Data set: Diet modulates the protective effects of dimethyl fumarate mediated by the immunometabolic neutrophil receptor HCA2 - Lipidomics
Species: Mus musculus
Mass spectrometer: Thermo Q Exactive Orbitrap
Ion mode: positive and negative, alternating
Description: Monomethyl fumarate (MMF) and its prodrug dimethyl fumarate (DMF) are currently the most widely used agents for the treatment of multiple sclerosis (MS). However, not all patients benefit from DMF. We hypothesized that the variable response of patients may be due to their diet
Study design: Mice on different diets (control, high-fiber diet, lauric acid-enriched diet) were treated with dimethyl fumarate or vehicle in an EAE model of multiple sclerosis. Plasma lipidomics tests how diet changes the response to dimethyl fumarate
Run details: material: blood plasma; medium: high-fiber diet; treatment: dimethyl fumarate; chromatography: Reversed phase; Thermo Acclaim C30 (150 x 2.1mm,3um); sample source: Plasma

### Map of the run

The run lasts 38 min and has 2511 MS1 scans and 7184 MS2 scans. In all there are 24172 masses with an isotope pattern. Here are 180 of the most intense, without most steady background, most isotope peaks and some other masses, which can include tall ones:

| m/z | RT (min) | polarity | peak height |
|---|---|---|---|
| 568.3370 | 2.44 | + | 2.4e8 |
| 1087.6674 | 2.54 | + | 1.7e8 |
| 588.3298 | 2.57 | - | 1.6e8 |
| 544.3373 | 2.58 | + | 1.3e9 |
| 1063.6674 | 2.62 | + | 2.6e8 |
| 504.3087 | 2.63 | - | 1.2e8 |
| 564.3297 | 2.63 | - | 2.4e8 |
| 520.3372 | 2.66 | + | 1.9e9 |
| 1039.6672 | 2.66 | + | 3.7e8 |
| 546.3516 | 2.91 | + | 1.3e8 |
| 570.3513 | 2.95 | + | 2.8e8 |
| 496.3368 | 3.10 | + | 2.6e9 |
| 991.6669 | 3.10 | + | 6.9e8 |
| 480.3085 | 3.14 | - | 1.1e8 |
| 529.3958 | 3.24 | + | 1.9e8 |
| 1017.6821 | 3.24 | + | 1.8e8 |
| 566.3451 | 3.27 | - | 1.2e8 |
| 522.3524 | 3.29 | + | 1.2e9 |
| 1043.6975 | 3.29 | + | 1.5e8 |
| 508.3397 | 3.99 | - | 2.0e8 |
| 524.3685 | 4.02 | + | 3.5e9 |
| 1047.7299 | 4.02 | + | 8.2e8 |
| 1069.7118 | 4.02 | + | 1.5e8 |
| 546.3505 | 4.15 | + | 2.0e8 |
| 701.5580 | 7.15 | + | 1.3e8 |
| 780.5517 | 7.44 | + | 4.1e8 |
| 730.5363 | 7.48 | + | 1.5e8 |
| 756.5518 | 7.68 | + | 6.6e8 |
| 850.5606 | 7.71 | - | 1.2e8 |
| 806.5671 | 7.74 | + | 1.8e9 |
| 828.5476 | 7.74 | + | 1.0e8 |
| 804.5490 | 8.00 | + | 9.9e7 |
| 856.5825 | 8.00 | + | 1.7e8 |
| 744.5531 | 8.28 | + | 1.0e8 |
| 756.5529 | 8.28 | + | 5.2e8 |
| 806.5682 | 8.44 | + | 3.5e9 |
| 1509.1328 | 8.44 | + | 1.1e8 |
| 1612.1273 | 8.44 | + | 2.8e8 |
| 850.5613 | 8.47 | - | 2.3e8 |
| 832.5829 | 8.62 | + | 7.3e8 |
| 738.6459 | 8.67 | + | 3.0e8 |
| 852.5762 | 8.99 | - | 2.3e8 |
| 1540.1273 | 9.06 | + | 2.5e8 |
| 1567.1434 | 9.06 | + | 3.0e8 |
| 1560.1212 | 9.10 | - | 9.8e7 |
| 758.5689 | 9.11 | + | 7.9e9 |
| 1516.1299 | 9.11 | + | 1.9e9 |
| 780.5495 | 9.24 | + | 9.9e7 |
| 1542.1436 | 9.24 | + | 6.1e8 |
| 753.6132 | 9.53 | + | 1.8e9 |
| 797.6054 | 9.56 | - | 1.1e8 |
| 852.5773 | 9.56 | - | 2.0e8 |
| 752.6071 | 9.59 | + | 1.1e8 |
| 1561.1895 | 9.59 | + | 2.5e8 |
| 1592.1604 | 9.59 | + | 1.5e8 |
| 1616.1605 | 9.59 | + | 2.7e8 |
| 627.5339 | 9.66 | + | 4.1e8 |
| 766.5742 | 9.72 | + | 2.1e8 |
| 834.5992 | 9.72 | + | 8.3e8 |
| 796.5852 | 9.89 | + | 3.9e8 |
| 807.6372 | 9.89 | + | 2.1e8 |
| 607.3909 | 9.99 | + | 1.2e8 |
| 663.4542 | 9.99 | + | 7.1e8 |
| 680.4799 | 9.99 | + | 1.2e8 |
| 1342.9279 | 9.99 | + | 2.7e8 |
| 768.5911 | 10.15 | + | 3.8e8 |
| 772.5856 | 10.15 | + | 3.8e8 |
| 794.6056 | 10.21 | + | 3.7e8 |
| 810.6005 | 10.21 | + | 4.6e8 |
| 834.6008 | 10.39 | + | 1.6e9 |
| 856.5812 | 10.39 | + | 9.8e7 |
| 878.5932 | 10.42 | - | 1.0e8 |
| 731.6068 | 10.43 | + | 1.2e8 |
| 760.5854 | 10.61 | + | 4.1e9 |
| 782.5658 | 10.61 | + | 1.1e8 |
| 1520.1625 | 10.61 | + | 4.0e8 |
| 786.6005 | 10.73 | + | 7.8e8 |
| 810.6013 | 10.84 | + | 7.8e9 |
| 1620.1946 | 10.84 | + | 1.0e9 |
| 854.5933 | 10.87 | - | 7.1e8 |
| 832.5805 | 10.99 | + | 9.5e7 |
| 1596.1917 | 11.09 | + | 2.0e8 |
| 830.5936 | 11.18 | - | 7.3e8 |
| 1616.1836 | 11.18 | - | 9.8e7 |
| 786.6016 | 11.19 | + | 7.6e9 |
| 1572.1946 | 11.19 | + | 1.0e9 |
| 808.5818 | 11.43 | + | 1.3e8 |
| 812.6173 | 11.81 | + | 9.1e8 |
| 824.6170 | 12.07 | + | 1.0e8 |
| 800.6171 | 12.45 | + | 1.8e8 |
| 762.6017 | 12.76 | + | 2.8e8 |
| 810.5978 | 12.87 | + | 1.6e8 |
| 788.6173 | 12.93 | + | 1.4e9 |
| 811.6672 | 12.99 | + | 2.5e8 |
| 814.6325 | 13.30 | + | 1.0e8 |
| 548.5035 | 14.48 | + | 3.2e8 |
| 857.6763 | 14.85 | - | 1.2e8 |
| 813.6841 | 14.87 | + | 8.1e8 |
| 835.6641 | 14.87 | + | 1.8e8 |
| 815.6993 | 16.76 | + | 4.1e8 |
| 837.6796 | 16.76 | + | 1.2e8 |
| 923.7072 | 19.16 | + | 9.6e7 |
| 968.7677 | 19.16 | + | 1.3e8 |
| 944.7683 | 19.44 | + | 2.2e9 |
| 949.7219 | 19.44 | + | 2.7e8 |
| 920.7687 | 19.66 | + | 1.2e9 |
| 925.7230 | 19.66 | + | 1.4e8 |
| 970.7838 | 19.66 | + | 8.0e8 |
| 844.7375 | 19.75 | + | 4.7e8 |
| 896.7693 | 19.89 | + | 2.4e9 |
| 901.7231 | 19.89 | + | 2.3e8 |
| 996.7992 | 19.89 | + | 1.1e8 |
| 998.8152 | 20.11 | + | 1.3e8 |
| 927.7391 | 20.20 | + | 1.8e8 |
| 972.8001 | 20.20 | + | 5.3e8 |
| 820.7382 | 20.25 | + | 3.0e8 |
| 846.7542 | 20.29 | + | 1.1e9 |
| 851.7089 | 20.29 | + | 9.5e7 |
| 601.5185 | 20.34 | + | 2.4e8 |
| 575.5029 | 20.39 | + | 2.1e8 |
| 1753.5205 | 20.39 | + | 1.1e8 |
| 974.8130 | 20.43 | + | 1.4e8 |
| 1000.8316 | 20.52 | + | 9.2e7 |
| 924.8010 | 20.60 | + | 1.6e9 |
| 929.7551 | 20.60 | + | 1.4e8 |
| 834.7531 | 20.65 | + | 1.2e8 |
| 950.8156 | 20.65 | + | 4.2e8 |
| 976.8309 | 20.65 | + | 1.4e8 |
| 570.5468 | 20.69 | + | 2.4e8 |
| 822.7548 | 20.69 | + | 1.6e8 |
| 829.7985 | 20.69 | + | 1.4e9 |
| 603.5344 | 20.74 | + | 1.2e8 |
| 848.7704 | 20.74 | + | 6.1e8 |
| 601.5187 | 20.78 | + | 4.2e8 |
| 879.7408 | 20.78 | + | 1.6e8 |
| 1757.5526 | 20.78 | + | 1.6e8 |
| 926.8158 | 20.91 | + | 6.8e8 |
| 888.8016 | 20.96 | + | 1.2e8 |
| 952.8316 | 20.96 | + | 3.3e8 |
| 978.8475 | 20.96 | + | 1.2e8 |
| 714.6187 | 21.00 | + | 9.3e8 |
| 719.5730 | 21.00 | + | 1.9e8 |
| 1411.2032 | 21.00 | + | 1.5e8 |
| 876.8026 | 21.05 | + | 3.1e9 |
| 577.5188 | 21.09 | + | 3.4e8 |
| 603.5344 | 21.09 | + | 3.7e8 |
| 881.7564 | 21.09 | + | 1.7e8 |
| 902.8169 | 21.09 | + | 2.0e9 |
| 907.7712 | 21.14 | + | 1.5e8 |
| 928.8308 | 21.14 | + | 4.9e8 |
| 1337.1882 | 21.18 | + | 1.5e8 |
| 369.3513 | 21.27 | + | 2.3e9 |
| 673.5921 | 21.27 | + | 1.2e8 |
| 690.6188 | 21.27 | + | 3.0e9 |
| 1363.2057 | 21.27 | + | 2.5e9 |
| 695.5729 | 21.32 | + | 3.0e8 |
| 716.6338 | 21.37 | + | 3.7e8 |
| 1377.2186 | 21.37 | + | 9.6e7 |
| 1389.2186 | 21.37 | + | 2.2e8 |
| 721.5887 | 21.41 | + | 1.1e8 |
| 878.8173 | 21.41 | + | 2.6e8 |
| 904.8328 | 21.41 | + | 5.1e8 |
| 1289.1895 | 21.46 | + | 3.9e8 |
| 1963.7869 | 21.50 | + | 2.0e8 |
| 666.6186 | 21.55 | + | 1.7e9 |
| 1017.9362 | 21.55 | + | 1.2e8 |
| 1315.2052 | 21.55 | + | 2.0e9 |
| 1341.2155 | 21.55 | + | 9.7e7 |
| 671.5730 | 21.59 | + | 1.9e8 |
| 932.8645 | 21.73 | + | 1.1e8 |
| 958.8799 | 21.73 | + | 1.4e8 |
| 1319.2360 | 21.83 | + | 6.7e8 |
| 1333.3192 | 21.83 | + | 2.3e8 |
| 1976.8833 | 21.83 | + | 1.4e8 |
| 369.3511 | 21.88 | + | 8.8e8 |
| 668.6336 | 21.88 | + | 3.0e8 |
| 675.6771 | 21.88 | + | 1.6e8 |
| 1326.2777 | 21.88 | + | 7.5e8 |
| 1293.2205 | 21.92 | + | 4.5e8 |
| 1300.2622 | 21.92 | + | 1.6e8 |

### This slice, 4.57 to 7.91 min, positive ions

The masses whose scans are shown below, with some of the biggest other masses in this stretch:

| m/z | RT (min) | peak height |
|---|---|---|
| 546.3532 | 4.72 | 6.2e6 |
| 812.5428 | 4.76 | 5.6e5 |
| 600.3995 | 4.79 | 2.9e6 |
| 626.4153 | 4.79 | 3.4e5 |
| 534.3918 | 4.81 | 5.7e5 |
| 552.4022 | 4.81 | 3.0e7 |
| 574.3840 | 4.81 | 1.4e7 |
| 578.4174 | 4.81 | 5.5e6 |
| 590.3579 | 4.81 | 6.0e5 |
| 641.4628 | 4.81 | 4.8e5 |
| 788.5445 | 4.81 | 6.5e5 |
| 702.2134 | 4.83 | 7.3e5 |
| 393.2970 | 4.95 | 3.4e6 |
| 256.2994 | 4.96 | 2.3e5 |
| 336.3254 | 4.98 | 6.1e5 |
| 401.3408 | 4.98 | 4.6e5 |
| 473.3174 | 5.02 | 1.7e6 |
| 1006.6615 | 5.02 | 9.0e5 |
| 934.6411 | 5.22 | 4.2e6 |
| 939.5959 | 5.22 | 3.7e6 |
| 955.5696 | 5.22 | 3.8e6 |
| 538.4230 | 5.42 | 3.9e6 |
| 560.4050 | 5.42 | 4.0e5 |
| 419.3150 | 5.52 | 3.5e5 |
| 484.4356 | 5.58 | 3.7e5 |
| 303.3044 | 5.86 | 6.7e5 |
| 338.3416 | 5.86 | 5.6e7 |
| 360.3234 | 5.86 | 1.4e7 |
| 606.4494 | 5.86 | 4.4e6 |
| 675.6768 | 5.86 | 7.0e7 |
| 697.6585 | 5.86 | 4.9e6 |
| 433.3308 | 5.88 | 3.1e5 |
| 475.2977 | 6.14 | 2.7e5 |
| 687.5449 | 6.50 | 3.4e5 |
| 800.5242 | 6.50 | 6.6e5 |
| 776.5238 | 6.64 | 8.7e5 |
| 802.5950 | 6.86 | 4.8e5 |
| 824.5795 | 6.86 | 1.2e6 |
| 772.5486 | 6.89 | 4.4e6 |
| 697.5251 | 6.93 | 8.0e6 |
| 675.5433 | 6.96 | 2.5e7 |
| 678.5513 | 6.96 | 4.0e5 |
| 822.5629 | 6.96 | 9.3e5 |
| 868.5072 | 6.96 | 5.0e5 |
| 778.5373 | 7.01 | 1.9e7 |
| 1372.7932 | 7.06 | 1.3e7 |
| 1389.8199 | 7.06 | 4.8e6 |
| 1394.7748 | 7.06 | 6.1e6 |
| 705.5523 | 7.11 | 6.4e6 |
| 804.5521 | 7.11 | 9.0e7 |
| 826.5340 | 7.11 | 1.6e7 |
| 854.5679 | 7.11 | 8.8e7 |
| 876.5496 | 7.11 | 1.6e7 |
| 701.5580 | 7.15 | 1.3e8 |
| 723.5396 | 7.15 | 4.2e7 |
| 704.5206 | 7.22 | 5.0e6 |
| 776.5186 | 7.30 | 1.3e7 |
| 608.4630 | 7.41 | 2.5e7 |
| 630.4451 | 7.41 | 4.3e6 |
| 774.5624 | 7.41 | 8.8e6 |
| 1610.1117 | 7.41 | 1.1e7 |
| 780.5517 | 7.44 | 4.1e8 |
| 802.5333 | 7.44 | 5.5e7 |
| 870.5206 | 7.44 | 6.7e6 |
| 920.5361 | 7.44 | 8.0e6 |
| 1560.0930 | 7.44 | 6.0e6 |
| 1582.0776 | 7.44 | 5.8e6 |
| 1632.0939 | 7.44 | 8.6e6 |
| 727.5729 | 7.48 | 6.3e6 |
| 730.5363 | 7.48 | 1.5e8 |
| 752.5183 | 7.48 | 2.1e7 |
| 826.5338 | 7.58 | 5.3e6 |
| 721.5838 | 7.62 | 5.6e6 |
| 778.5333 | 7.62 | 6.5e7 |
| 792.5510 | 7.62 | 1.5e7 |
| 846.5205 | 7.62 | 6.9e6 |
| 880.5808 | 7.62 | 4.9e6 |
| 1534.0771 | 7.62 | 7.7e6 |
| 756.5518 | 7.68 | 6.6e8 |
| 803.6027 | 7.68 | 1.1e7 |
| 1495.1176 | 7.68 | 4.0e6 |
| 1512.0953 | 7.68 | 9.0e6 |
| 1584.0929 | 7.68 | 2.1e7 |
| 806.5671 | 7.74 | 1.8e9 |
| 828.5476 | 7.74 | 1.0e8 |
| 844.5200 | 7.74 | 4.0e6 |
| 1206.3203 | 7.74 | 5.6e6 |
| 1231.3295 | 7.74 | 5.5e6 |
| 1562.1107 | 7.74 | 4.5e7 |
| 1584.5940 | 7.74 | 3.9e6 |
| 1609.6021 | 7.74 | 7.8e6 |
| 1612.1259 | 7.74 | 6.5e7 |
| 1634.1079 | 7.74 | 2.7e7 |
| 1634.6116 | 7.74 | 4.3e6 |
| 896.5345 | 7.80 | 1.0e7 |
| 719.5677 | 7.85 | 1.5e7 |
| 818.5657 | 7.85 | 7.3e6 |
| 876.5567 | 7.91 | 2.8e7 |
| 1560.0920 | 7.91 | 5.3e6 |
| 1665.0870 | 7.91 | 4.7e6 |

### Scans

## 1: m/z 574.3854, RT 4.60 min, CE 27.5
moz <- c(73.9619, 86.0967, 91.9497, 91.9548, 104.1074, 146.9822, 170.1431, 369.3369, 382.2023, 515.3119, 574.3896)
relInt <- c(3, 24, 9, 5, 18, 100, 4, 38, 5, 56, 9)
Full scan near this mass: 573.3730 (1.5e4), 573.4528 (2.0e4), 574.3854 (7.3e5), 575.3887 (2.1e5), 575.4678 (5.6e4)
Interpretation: C28H58NNaO7P+; most likely C28H58NO7P as [M+Na]+. No structure assigned. (p = 0.87). Likely class: Glycerophospholipids.
Peak formulas, by exact mass: 86.0967 C5H12N+; 104.1074 C5H14NO+; 146.9822 C2H5NaO4P+; 369.3369 C23H45O3+; 382.2023 C16H33NO7P+; 515.3119 C25H49NaO7P+ loss of C3H9N; 574.3896 precursor
Ranked candidates for C28H58NO7P [M+Na]+: CC(C)CCCCCCCCCCCCCC(C)CC(=O)OCC(O)COP(=O)([O-])OCC[N+](C)(C)C, p=25%; CCCCCCCCCCCCCCCCOC(C)(C)C(COP(=O)([O-])OCC[N+](C)(C)C)OC(C)=O, p=8%; other, p=67%

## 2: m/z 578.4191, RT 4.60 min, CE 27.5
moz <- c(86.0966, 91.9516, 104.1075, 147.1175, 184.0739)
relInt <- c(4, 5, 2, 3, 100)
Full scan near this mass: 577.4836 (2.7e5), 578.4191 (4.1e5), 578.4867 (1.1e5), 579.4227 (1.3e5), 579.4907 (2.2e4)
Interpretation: Fragments are those of a lysophosphatidylcholine. Mass fits LPC 22:1, C30H60NO7P, as [M+H]+.
Peak formulas, by exact mass: 86.0966 C5H12N+; 184.0739 C5H15NO4P+

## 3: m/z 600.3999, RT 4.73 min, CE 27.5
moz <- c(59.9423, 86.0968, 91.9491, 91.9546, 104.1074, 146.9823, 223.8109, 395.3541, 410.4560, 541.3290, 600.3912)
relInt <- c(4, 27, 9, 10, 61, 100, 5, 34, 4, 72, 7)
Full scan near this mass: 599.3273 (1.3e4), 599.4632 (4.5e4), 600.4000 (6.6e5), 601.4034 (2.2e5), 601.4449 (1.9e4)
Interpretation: Comes out with scan 2, and the two masses fit one molecule, C30H60NO7P, as [M+H]+ there and [M+Na]+ here. The ion is then C30H60NNaO7P+.
Peak formulas, by exact mass: 86.0968 C5H12N+; 104.1074 C5H14NO+; 146.9823 C2H5NaO4P+; 395.3541 C25H47O3+; 541.3290 C27H51NaO7P+ loss of C3H9N

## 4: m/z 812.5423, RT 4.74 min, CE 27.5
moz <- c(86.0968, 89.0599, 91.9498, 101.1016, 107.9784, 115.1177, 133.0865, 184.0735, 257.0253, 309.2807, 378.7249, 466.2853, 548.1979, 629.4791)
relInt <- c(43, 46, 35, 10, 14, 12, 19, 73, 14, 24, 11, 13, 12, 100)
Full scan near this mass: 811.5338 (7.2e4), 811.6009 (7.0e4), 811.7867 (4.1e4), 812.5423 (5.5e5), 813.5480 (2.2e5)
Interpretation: Likely the lipid PC 34:2;O2 (C42H80NO10P, [M+Na]+). This ion alone may not settle the call. (p = 0.86).
Peak formulas, by exact mass: 86.0968 C5H12N+; 309.2807 C20H37O2+

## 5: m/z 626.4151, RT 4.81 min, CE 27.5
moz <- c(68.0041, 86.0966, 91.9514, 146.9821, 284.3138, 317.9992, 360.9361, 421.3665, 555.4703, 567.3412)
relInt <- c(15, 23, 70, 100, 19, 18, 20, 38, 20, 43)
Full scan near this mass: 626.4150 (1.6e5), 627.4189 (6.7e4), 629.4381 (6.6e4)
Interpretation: Losses from the precursor: C3H9N to 567.3412. Low-mass fragments fit 86.0966 C5H12N+. Often a marker: 86.0966 (leucine or isoleucine immonium); isomers are possible. No confident formula. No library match.

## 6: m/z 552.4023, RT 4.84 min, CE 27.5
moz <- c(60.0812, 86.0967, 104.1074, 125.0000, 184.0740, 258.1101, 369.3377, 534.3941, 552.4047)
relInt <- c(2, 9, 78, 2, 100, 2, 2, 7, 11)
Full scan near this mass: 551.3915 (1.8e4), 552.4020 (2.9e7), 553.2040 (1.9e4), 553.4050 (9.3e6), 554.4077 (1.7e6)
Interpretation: This mass peaks at the same time as that of scan 1, and the two masses fit one molecule, C28H58NO7P, as [M+Na]+ there and [M+H]+ here. Lipid: LPC 20:0 (C28H58NO7P, [M+H]+). Branching and the place of the chain on the backbone are not determined.
Peak formulas, by exact mass: 86.0967 C5H12N+; 104.1074 C5H14NO+; 184.0740 C5H15NO4P+; 534.3941 C28H57NO6P+ loss of H2O; 552.4047 precursor

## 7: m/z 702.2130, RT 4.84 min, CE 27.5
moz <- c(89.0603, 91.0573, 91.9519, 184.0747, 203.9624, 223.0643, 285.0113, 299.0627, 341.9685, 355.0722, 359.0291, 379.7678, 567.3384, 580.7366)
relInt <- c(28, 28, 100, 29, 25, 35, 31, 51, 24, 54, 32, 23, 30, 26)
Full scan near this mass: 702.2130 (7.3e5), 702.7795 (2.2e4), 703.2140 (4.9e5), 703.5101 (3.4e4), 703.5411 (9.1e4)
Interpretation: Likely siloxane background ion. A better scan would help confirm this. (p = 0.93)

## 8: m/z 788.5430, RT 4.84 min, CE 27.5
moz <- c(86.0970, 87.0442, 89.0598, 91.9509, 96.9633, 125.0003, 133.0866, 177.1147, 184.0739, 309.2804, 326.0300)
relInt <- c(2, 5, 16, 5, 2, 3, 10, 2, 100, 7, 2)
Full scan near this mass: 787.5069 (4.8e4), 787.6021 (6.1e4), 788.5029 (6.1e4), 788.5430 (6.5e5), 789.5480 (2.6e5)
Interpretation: Likely the lipid PS 36:2 (C42H78NO10P, [M+H]+). (p = 0.85).
Peak formulas, by exact mass: 87.0442 C4H7O2+; 184.0739 C5H15NO4P+; 309.2804 C20H37O2+

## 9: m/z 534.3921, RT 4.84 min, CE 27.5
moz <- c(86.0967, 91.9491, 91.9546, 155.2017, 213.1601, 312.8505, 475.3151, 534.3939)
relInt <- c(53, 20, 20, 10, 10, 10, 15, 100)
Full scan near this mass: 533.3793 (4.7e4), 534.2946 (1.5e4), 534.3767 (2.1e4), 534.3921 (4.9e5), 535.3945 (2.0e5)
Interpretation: Composition C28H57NO6P+; not identified further. This ion alone may not settle the call.

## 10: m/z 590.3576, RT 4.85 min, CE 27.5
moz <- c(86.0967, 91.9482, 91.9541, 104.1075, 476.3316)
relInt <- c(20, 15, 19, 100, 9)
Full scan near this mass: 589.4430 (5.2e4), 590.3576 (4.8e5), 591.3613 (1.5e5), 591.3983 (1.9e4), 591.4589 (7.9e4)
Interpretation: Elutes with scan 6, and together they fit one molecule, C28H58NO7P, as [M+H]+ there and [M+K]+ here. Likely the lipid PC O-20:0 (C28H58NO7P, [M+K]+). This ion alone may not settle the call. (p = 0.76).
Peak formulas, by exact mass: 86.0967 C5H12N+; 104.1075 C5H14NO+

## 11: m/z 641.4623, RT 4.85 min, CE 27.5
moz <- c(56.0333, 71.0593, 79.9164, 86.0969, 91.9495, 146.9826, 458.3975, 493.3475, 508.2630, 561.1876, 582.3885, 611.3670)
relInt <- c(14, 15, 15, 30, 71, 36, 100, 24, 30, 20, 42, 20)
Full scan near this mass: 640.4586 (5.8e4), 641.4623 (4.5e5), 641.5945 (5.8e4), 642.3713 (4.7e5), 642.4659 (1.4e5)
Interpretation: Likely the lipid SM 28:1;O2 (C33H67N2O6P, [M+Na]+). This ion alone may not settle the call. (p = 0.71).
Peak formulas, by exact mass: 86.0969 C5H12N+; 146.9826 C2H5NaO4P+; 582.3885 C30H58NNaO6P+ loss of C3H9N

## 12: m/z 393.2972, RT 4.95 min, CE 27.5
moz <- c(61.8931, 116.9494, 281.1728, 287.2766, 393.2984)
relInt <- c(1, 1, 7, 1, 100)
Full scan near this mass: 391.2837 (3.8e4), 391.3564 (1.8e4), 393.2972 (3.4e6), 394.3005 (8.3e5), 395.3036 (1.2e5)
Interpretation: Best ion formula, uncertain: C22H42NaO4+. (p = 0.77).
Peak formulas, by exact mass: 281.1728 C14H26NaO4+; 393.2984 precursor
Ranked candidates for C22H42O4 [M+Na]+: Dioctyl adipate, CCCCCCCCOC(=O)CCCCC(=O)OCCCCCCCC, p=33%; Di(2-ethylhexyl) adipate, CCCCC(CC)COC(=O)CCCCC(=O)OCC(CC)CCCC, p=9%; other, p=58%

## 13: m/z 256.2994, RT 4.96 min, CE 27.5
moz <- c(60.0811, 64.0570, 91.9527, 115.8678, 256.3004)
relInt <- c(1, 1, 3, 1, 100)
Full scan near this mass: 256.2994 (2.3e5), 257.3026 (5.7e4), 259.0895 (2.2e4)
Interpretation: Best ion formula, uncertain: C17H38N+.

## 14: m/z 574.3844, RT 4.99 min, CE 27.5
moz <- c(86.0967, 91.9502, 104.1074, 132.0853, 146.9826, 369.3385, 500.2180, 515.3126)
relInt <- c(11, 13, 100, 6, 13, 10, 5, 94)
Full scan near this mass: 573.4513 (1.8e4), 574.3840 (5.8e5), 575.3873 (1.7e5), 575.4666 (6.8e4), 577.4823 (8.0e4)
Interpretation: Comes out with scan 6, and the two masses fit one molecule, C28H58NO7P, as [M+H]+ there and [M+Na]+ here. The ion is then C28H58NNaO7P+.
Peak formulas, by exact mass: 86.0967 C5H12N+; 104.1074 C5H14NO+; 146.9826 C2H5NaO4P+; 369.3385 C23H45O3+; 515.3126 C25H49NaO7P+ loss of C3H9N

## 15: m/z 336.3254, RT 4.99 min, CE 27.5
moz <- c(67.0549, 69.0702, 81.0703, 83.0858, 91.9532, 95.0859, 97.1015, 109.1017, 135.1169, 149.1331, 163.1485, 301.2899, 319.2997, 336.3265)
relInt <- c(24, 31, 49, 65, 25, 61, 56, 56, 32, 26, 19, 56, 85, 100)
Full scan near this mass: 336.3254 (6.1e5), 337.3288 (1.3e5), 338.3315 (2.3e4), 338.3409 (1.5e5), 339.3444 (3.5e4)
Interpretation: Composition C22H42NO+; not identified further. (p = 0.96).
Peak formulas, by exact mass: 67.0549 C5H7+; 69.0702 C5H9+; 81.0703 C6H9+; 83.0858 C6H11+; 95.0859 C7H11+; 97.1015 C7H13+; 109.1017 C8H13+; 135.1169 C10H15+; 149.1331 C11H17+; 163.1485 C12H19+; 301.2899 C22H37+ loss of H2O + NH3; 319.2997 C22H39O+ loss of NH3; 336.3265 precursor

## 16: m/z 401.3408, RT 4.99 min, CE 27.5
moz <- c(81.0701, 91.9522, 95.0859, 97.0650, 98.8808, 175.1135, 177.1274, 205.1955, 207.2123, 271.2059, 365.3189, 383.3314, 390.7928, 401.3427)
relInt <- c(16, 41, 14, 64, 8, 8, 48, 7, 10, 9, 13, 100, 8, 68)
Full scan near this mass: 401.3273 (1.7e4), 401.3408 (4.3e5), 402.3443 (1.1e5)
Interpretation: Composition C27H45O2+; not identified further. (p = 1.00). Likely class: Steroids and steroid derivatives.
Peak formulas, by exact mass: 81.0701 C6H9+; 95.0859 C7H11+; 97.0650 C6H9O+; 175.1135 C12H15O+; 177.1274 C12H17O+; 205.1955 C15H25+; 207.2123 C15H27+; 271.2059 C19H27O+; 365.3189 C27H41+ loss of 2 H2O; 383.3314 C27H43O+ loss of H2O; 401.3427 precursor

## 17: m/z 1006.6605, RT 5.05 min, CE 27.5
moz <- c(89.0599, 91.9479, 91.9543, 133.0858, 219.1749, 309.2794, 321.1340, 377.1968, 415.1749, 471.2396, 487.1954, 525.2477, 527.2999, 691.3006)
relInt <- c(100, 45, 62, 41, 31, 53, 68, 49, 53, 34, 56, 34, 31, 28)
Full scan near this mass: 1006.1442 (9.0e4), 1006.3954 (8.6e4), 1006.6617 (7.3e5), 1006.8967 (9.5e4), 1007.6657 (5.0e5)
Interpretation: Low-mass fragments fit 89.0599 C4H9O2+. Often a marker: 89.0599 (polyethylene glycol unit); isomers are possible. No confident formula. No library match.

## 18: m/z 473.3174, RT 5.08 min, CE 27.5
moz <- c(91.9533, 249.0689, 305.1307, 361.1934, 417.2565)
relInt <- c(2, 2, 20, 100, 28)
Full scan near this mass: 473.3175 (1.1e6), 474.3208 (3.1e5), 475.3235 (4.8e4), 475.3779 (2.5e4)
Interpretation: Best ion formula, uncertain: C29H46O3P+. (p = 0.72). Likely class: Benzene and substituted derivatives.
Peak formulas, by exact mass: 305.1307 C17H22O3P+; 361.1934 C21H30O3P+; 417.2565 C25H38O3P+ loss of C4H8

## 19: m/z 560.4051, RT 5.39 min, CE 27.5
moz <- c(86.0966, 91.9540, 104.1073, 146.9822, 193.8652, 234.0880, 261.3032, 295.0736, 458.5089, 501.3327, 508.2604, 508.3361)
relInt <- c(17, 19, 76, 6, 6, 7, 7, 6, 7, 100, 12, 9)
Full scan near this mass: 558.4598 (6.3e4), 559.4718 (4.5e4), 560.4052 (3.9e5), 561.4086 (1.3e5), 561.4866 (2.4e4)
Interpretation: Likely the lipid LPC O-20:0 (C28H60NO6P, [M+Na]+). (p = 0.75).
Peak formulas, by exact mass: 86.0966 C5H12N+; 104.1073 C5H14NO+; 146.9822 C2H5NaO4P+; 501.3327 C25H51NaO6P+ loss of C3H9N

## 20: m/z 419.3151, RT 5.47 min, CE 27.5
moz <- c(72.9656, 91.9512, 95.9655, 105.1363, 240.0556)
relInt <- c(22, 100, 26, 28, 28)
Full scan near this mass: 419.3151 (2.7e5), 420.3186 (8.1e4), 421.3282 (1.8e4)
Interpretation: Best ion formula, uncertain: C26H43O4+. Much of the strong signal is not assigned to this ion.

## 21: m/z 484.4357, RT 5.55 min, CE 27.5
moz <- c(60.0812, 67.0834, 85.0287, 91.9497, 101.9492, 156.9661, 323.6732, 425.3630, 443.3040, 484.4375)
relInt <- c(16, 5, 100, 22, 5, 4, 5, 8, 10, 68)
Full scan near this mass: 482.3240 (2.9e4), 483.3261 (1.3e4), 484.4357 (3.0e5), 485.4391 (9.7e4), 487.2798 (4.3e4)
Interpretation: Lipid: CAR 22:0 (C29H57NO4, [M+H]+).
Peak formulas, by exact mass: 60.0812 C3H10N+; 85.0287 C4H5O2+; 425.3630 C26H49O4+ loss of C3H9N; 484.4375 precursor

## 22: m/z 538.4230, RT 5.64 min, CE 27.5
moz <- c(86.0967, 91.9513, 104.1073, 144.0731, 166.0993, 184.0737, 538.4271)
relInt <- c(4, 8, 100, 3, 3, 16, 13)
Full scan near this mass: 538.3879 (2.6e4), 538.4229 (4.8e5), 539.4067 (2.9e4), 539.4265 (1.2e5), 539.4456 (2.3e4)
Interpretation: This mass peaks at the same time as that of scan 19, and together they fit one molecule, C28H60NO6P, as [M+Na]+ there and [M+H]+ here. So this ion is probably C28H61NO6P+.
Peak formulas, by exact mass: 86.0967 C5H12N+; 104.1073 C5H14NO+; 184.0737 C5H15NO4P+; 538.4271 precursor

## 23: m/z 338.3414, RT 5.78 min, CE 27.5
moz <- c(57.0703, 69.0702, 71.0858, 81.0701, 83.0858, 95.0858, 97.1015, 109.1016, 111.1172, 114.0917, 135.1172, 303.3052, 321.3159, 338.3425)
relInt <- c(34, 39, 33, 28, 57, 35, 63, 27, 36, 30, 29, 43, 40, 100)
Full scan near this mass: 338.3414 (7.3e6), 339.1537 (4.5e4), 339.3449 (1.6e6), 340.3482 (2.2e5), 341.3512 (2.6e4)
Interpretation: C22H44NO+; most likely C22H43NO as [M+H]+. No structure assigned. (p = 0.97). Likely class: Fatty Acyls.
Peak formulas, by exact mass: 57.0703 C4H9+; 69.0702 C5H9+; 71.0858 C5H11+; 81.0701 C6H9+; 83.0858 C6H11+; 95.0858 C7H11+; 97.1015 C7H13+; 109.1016 C8H13+; 111.1172 C8H15+; 114.0917 C6H12NO+; 135.1172 C10H15+; 303.3052 C22H39+ loss of H2O + NH3; 321.3159 C22H41O+ loss of NH3; 338.3425 precursor

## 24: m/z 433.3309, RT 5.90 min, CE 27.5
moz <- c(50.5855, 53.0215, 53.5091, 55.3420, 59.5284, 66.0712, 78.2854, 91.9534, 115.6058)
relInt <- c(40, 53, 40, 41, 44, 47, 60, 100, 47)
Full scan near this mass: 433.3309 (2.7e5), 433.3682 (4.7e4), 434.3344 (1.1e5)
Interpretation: Best ion formula, uncertain: C27H45O4+. Much of the strong signal is not assigned to this ion.

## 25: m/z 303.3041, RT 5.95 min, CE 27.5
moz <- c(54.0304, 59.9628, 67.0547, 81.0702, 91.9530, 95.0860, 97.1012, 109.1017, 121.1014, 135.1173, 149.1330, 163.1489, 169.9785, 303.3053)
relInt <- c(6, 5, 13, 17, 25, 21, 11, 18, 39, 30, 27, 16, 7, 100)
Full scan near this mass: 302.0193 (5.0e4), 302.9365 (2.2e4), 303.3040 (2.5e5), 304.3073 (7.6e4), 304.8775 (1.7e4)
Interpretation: Elutes with scan 23, which has this ion among its fragments, so it may be a piece formed before the scan. From this scan alone: Best ion formula, uncertain: C22H39+. (p = 0.67).
Peak formulas, by exact mass: 67.0547 C5H7+; 81.0702 C6H9+; 95.0860 C7H11+; 97.1012 C7H13+; 109.1017 C8H13+; 121.1014 C9H13+; 135.1173 C10H15+; 149.1330 C11H17+; 163.1489 C12H19+; 303.3053 precursor

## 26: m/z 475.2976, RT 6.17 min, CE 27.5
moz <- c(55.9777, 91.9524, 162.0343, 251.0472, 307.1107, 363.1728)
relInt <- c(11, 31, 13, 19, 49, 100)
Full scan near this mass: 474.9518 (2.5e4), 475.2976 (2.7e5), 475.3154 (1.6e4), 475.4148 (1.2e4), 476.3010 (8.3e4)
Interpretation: C28H44O4P+; most likely C28H43O4P as [M+H]+. No structure assigned. (p = 0.93).
Peak formulas, by exact mass: 251.0472 C12H12O4P+; 307.1107 C16H20O4P+; 363.1728 C20H28O4P+
Ranked candidates for C28H43O4P [M+H]+: bis(2,4-ditert-butylphenyl) hydrogen phosphate, CC(C)(C)c1ccc(OP(=O)(O)Oc2ccc(C(C)(C)C)cc2C(C)(C)C)c(C(C)(C)C)c1, p=26%; CC(C)(C)CC(C)(C)c1ccc(OP(=O)(O)Oc2ccc(C(C)(C)CC(C)(C)C)cc2)cc1, p=16%; bis(4-tert-butylphenyl) 2-ethylhexyl phosphate, CCCCC(CC)COP(=O)(Oc1ccc(C(C)(C)C)cc1)Oc1ccc(C(C)(C)C)cc1, p=4%; other, p=54%

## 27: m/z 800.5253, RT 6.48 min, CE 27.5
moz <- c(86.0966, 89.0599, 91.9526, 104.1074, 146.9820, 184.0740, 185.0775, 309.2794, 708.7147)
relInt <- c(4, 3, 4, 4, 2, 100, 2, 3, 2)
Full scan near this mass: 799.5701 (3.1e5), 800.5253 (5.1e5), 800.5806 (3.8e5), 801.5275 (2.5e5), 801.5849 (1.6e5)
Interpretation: C46H75NO8P+; most likely C46H74NO8P as [M+H]+. No structure assigned. (p = 0.94). Likely class: Glycerophospholipids.
Peak formulas, by exact mass: 86.0966 C5H12N+; 184.0740 C5H15NO4P+

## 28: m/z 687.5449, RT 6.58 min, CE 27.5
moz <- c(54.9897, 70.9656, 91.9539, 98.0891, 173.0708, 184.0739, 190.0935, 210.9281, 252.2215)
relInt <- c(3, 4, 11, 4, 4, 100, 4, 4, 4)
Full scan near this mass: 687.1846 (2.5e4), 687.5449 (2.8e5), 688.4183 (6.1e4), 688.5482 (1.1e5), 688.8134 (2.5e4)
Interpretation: Fragments are those of a sphingomyelin. Mass fits SM 33:2;O2, C38H75N2O6P, as [M+H]+. Sum composition; the individual chains are not resolved.
Peak formulas, by exact mass: 173.0708 C10H9N2O+; 184.0739 C5H15NO4P+

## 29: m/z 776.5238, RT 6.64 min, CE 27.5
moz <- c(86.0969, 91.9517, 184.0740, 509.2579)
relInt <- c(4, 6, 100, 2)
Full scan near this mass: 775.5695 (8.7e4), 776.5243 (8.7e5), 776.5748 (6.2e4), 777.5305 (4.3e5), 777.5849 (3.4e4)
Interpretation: PC 36:7, C44H74NO8P, [M+H]+; phosphatidylcholine by its class-specific fragments.
Peak formulas, by exact mass: 86.0969 C5H12N+; 184.0740 C5H15NO4P+

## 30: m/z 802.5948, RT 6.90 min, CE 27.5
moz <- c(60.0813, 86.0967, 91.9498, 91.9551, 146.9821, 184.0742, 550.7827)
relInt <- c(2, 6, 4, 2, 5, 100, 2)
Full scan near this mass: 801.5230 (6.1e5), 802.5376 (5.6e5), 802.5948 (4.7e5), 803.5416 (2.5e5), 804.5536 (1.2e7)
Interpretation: Likely the lipid PC 36:2;O (C44H84NO9P, [M+H]+). A better scan would help confirm this. (p = 0.87) The spectrum may be mixed.
Peak formulas, by exact mass: 86.0967 C5H12N+; 184.0742 C5H15NO4P+

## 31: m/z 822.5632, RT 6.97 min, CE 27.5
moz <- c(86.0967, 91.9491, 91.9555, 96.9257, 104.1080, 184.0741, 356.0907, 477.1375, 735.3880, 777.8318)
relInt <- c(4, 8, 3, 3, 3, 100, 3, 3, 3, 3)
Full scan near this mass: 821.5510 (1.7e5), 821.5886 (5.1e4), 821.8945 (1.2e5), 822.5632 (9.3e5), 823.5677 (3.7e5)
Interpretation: Tentatively the lipid PC 38:6;O (C46H80NO9P, [M+H]+). (p = 0.57).
Peak formulas, by exact mass: 184.0741 C5H15NO4P+

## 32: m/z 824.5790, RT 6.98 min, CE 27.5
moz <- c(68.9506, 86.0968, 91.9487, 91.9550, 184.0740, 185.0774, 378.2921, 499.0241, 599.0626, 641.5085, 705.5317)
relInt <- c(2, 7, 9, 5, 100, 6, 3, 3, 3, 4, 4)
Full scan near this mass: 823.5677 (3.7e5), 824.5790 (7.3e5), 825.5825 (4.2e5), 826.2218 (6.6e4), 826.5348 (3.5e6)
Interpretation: Appears at about the same time as scan 30, and the two masses fit one molecule, C44H84NO9P, as [M+H]+ there and [M+Na]+ here. The ion is then C44H84NNaO9P+.
Peak formulas, by exact mass: 86.0968 C5H12N+

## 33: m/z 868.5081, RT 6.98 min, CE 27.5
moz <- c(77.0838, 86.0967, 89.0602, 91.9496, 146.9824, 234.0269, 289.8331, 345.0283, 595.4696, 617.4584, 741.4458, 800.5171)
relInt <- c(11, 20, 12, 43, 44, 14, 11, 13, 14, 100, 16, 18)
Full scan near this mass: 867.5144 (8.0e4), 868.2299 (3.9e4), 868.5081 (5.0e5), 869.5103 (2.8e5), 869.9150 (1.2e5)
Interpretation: Low-mass fragments fit 89.0602 C4H9O2+, 86.0967 C5H12N+. Often a marker: 86.0967 (leucine or isoleucine immonium); isomers are possible. No confident formula. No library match.

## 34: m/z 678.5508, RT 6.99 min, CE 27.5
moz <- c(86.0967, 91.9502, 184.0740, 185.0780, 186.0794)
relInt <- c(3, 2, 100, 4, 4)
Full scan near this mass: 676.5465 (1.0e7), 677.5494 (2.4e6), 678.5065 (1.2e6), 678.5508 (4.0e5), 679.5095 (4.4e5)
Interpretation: Ranked ion formulas (unconfirmed): C36H77N3O6P+, score 0.14. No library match. The spectrum may be mixed.

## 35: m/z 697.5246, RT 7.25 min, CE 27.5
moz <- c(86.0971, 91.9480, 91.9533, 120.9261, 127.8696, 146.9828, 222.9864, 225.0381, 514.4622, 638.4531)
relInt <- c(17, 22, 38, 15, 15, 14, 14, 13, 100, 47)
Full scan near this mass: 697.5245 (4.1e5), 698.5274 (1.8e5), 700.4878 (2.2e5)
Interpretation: Lipid SM 32:1;O2 (C37H75N2O6P, [M+Na]+); chains and positions are not fixed. (p = 0.96).
Peak formulas, by exact mass: 86.0971 C5H12N+; 146.9828 C2H5NaO4P+; 638.4531 C34H66NNaO6P+ loss of C3H9N

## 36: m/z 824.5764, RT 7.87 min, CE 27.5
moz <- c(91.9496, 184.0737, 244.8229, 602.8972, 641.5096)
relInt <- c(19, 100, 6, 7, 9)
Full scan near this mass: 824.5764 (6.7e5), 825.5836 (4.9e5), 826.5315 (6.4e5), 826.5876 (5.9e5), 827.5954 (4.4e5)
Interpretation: This mass peaks at the same time as that of scan 30, and together they fit one molecule, C44H84NO9P, as [M+H]+ there and [M+Na]+ here. Going by this scan only: Likely the lipid PC 38:5;O (C46H82NO9P, [M+H]+). A better scan would help confirm this. (p = 0.82).
Peak formulas, by exact mass: 184.0737 C5H15NO4P+

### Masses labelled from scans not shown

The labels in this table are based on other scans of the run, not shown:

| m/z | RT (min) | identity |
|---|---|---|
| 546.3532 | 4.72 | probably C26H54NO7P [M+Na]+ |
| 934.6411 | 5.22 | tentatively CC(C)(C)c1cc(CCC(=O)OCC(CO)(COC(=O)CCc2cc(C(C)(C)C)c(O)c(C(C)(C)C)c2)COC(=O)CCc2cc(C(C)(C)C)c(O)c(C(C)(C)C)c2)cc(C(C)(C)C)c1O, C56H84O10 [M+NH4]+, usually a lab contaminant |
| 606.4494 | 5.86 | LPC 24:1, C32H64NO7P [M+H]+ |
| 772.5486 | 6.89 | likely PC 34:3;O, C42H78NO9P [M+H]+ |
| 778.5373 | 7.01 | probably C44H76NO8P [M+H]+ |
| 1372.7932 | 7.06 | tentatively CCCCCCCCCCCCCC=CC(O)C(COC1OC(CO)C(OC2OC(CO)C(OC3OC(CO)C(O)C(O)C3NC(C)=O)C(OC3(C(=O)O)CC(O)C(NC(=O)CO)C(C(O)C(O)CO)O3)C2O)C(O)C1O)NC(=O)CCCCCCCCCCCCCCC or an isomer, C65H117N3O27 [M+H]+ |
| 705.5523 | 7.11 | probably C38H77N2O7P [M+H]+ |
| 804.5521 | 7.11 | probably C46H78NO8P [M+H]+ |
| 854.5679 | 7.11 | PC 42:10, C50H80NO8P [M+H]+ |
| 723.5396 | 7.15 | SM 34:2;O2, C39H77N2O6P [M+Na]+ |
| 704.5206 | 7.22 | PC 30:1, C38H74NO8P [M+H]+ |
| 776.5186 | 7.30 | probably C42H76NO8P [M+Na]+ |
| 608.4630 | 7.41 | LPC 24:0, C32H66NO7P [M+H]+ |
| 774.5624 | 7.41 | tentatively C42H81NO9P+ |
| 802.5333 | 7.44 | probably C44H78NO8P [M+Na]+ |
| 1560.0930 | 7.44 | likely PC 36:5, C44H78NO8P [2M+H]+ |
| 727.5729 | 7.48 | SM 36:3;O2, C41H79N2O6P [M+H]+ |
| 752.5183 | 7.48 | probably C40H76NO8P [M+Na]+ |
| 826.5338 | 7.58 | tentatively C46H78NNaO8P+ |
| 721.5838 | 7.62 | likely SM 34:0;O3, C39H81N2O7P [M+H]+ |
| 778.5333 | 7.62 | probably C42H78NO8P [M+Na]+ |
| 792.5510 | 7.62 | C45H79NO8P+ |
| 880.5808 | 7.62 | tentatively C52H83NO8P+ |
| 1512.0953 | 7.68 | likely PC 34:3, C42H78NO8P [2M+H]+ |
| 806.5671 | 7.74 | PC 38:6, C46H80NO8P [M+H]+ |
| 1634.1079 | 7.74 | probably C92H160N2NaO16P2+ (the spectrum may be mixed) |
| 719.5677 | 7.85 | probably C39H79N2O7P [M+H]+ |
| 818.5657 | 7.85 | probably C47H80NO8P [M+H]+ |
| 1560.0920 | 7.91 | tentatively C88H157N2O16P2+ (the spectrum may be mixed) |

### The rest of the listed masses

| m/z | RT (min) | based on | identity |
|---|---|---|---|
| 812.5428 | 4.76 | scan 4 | likely PC 34:2;O2, C42H80NO10P [M+Na]+ |
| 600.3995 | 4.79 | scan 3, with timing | probably [M+Na]+ of the molecule that gives 578.4174 (LPC 22:1) |
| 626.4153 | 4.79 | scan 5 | unknown |
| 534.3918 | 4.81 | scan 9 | probably C28H57NO6P+ |
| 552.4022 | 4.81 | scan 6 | LPC 20:0, C28H58NO7P [M+H]+ |
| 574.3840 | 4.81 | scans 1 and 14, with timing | probably [M+Na]+ of the molecule that gives 552.4022 (LPC 20:0) |
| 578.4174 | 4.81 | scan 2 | LPC 22:1, C30H60NO7P [M+H]+ |
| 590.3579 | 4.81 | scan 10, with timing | probably [M+K]+ of the molecule that gives 552.4022 (LPC 20:0) |
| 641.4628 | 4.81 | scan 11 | likely SM 28:1;O2, C33H67N2O6P [M+Na]+ |
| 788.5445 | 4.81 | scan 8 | likely PS 36:2, C42H78NO10P [M+H]+ |
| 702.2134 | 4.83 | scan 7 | probably a siloxane background ion |
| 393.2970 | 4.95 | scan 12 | tentatively C22H42NaO4+ |
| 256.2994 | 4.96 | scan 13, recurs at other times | tentatively C17H38N+ (perhaps background, or a peak's tail) |
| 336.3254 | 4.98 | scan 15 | C22H42NO+ |
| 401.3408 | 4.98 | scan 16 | C27H45O2+ |
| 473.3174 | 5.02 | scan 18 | tentatively C29H46O3P+ |
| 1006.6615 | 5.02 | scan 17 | unknown |
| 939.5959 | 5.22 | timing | probably [M+Na]+ of the molecule that gives 934.6411 (C56H84O10), usually a lab contaminant |
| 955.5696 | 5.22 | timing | probably [M+K]+ of the molecule that gives 934.6411 (C56H84O10), usually a lab contaminant |
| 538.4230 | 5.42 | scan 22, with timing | probably [M+H]+ of the molecule that gives 560.4050 (likely LPC O-20:0) |
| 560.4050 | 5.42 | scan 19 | likely LPC O-20:0, C28H60NO6P [M+Na]+ |
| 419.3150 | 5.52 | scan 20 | tentatively C26H43O4+ (the spectrum may be mixed) |
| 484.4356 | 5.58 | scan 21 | CAR 22:0, C29H57NO4 [M+H]+ |
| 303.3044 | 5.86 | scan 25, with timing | C22H39+, probably an in-source fragment of the molecule that gives 338.3416 (C22H43NO) |
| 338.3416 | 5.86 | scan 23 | probably C22H43NO [M+H]+ |
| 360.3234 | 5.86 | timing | probably [M+Na]+ of the molecule that gives 338.3416 (C22H43NO) |
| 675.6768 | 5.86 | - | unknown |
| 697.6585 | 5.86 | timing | probably [2M+Na]+ of the molecule that gives 338.3416 (C22H43NO) |
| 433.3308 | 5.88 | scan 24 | tentatively C27H45O4+ (the spectrum may be mixed) |
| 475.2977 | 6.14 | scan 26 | probably C28H43O4P [M+H]+ |
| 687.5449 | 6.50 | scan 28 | SM 33:2;O2, C38H75N2O6P [M+H]+ |
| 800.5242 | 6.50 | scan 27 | probably C46H74NO8P [M+H]+ |
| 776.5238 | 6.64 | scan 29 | PC 36:7, C44H74NO8P [M+H]+ |
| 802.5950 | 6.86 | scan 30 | likely PC 36:2;O, C44H84NO9P [M+H]+ (the spectrum may be mixed) |
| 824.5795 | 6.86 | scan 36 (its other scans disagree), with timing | likely PC 38:5;O, C46H82NO9P [M+H]+, though it may just be [M+Na]+ of the molecule that gives 802.5950 (likely PC 36:2;O) |
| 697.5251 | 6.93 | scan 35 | SM 32:1;O2, C37H75N2O6P [M+Na]+ |
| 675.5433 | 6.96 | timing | probably [M+H]+ of the molecule that gives 697.5251 (SM 32:1;O2) |
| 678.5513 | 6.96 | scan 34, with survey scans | probably an isotope peak of 675.5433 |
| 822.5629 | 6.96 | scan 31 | tentatively PC 38:6;O, C46H80NO9P [M+H]+ |
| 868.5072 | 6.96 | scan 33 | unknown |
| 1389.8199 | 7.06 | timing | probably [M+NH4]+ of the molecule that gives 1372.7932 (C65H117N3O27) |
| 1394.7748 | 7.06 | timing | probably [M+Na]+ of the molecule that gives 1372.7932 (C65H117N3O27) |
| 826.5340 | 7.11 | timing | probably [M+Na]+ of the molecule that gives 804.5521 (C46H78NO8P) |
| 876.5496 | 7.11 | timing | probably [M+Na]+ of the molecule that gives 854.5679 (PC 42:10) |
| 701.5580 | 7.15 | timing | probably [M+H]+ of the molecule that gives 723.5396 (SM 34:2;O2) |
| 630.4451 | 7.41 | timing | probably [M+Na]+ of the molecule that gives 608.4630 (LPC 24:0) |
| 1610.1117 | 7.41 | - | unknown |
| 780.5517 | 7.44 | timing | probably [M+H]+ of the molecule that gives 1560.0930 (likely PC 36:5) |
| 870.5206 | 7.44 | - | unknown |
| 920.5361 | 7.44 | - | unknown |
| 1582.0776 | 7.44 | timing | probably [2M+Na]+ of the molecule that gives 1560.0930 (likely PC 36:5) |
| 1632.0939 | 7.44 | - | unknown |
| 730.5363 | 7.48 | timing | probably [M+H]+ of the molecule that gives 752.5183 (C40H76NO8P) |
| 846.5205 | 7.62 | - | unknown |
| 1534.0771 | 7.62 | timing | probably [2M+Na]+ of the molecule that gives 1512.0953 (likely PC 34:3) |
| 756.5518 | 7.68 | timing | probably [M+H]+ of the molecule that gives 1512.0953 (likely PC 34:3) |
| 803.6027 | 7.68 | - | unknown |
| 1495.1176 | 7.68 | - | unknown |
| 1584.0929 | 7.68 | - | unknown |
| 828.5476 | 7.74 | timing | probably [M+Na]+ of the molecule that gives 806.5671 (PC 38:6) |
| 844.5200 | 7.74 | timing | probably [M+K]+ of the molecule that gives 806.5671 (PC 38:6) |
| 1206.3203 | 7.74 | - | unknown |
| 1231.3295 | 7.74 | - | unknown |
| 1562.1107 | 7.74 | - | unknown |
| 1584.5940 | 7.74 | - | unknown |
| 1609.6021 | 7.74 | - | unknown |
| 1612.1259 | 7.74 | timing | probably [2M+H]+ of the molecule that gives 806.5671 (PC 38:6) |
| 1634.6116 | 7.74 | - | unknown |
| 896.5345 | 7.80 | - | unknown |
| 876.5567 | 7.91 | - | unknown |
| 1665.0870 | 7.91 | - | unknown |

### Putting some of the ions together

- At 4.81 min, 3 masses probably come from one molecule, LPC 20:0 (C28H58NO7P): 552.4022 [M+H]+, 574.3840 [M+Na]+ and 590.3579 [M+K]+.
- At 4.81 min, 2 masses probably come from one molecule, LPC 22:1 (C30H60NO7P): 578.4174 [M+H]+ and 600.3995 [M+Na]+.
- At 5.22 min, 3 masses probably come from one molecule, tentatively CC(C)(C)c1cc(CCC(=O)OCC(CO)(COC(=O)CCc2cc(C(C)(C)C)c(O)c(C(C)(C)C)c2)COC(=O)CCc2cc(C(C)(C)C)c(O)c(C(C)(C)C)c2)cc(C(C)(C)C)c1O (C56H84O10), usually a lab contaminant: 934.6411 [M+NH4]+, 939.5959 [M+Na]+ and 955.5696 [M+K]+.
- At 5.42 min, 2 masses probably come from one molecule, likely LPC O-20:0 (C28H60NO6P): 560.4050 [M+Na]+ and 538.4230 [M+H]+.
- At 5.86 min, 4 masses probably come from one molecule, C22H43NO: 338.3416 [M+H]+, 360.3234 [M+Na]+, 697.6585 [2M+Na]+ and 303.3044 fragment.
- At 6.93 min, 2 masses probably come from one molecule, SM 32:1;O2 (C37H75N2O6P): 697.5251 [M+Na]+ and 675.5433 [M+H]+.
- At 7.06 min, 3 masses probably come from one molecule, tentatively CCCCCCCCCCCCCC=CC(O)C(COC1OC(CO)C(OC2OC(CO)C(OC3OC(CO)C(O)C(O)C3NC(C)=O)C(OC3(C(=O)O)CC(O)C(NC(=O)CO)C(C(O)C(O)CO)O3)C2O)C(O)C1O)NC(=O)CCCCCCCCCCCCCCC or an isomer (C65H117N3O27): 1372.7932 [M+H]+, 1394.7748 [M+Na]+ and 1389.8199 [M+NH4]+.
- At 7.11 min, 2 masses probably come from one molecule, PC 42:10 (C50H80NO8P): 854.5679 [M+H]+ and 876.5496 [M+Na]+.
- At 7.11 min, 2 masses probably come from one molecule, C46H78NO8P: 804.5521 [M+H]+ and 826.5340 [M+Na]+.
- At 7.15 min, 2 masses probably come from one molecule, SM 34:2;O2 (C39H77N2O6P): 723.5396 [M+Na]+ and 701.5580 [M+H]+.
- At 7.41 min, 2 masses probably come from one molecule, LPC 24:0 (C32H66NO7P): 608.4630 [M+H]+ and 630.4451 [M+Na]+.
- At 7.44 min, 3 masses probably come from one molecule, likely PC 36:5 (C44H78NO8P): 1560.0930 [2M+H]+, 780.5517 [M+H]+ and 1582.0776 [2M+Na]+.
- At 7.48 min, 2 masses probably come from one molecule, C40H76NO8P: 752.5183 [M+Na]+ and 730.5363 [M+H]+.
- At 7.68 min, 3 masses probably come from one molecule, likely PC 34:3 (C42H78NO8P): 1512.0953 [2M+H]+, 756.5518 [M+H]+ and 1534.0771 [2M+Na]+.
- At 7.74 min, 4 masses probably come from one molecule, PC 38:6 (C46H80NO8P): 806.5671 [M+H]+, 828.5476 [M+Na]+, 844.5200 [M+K]+ and 1612.1259 [2M+H]+.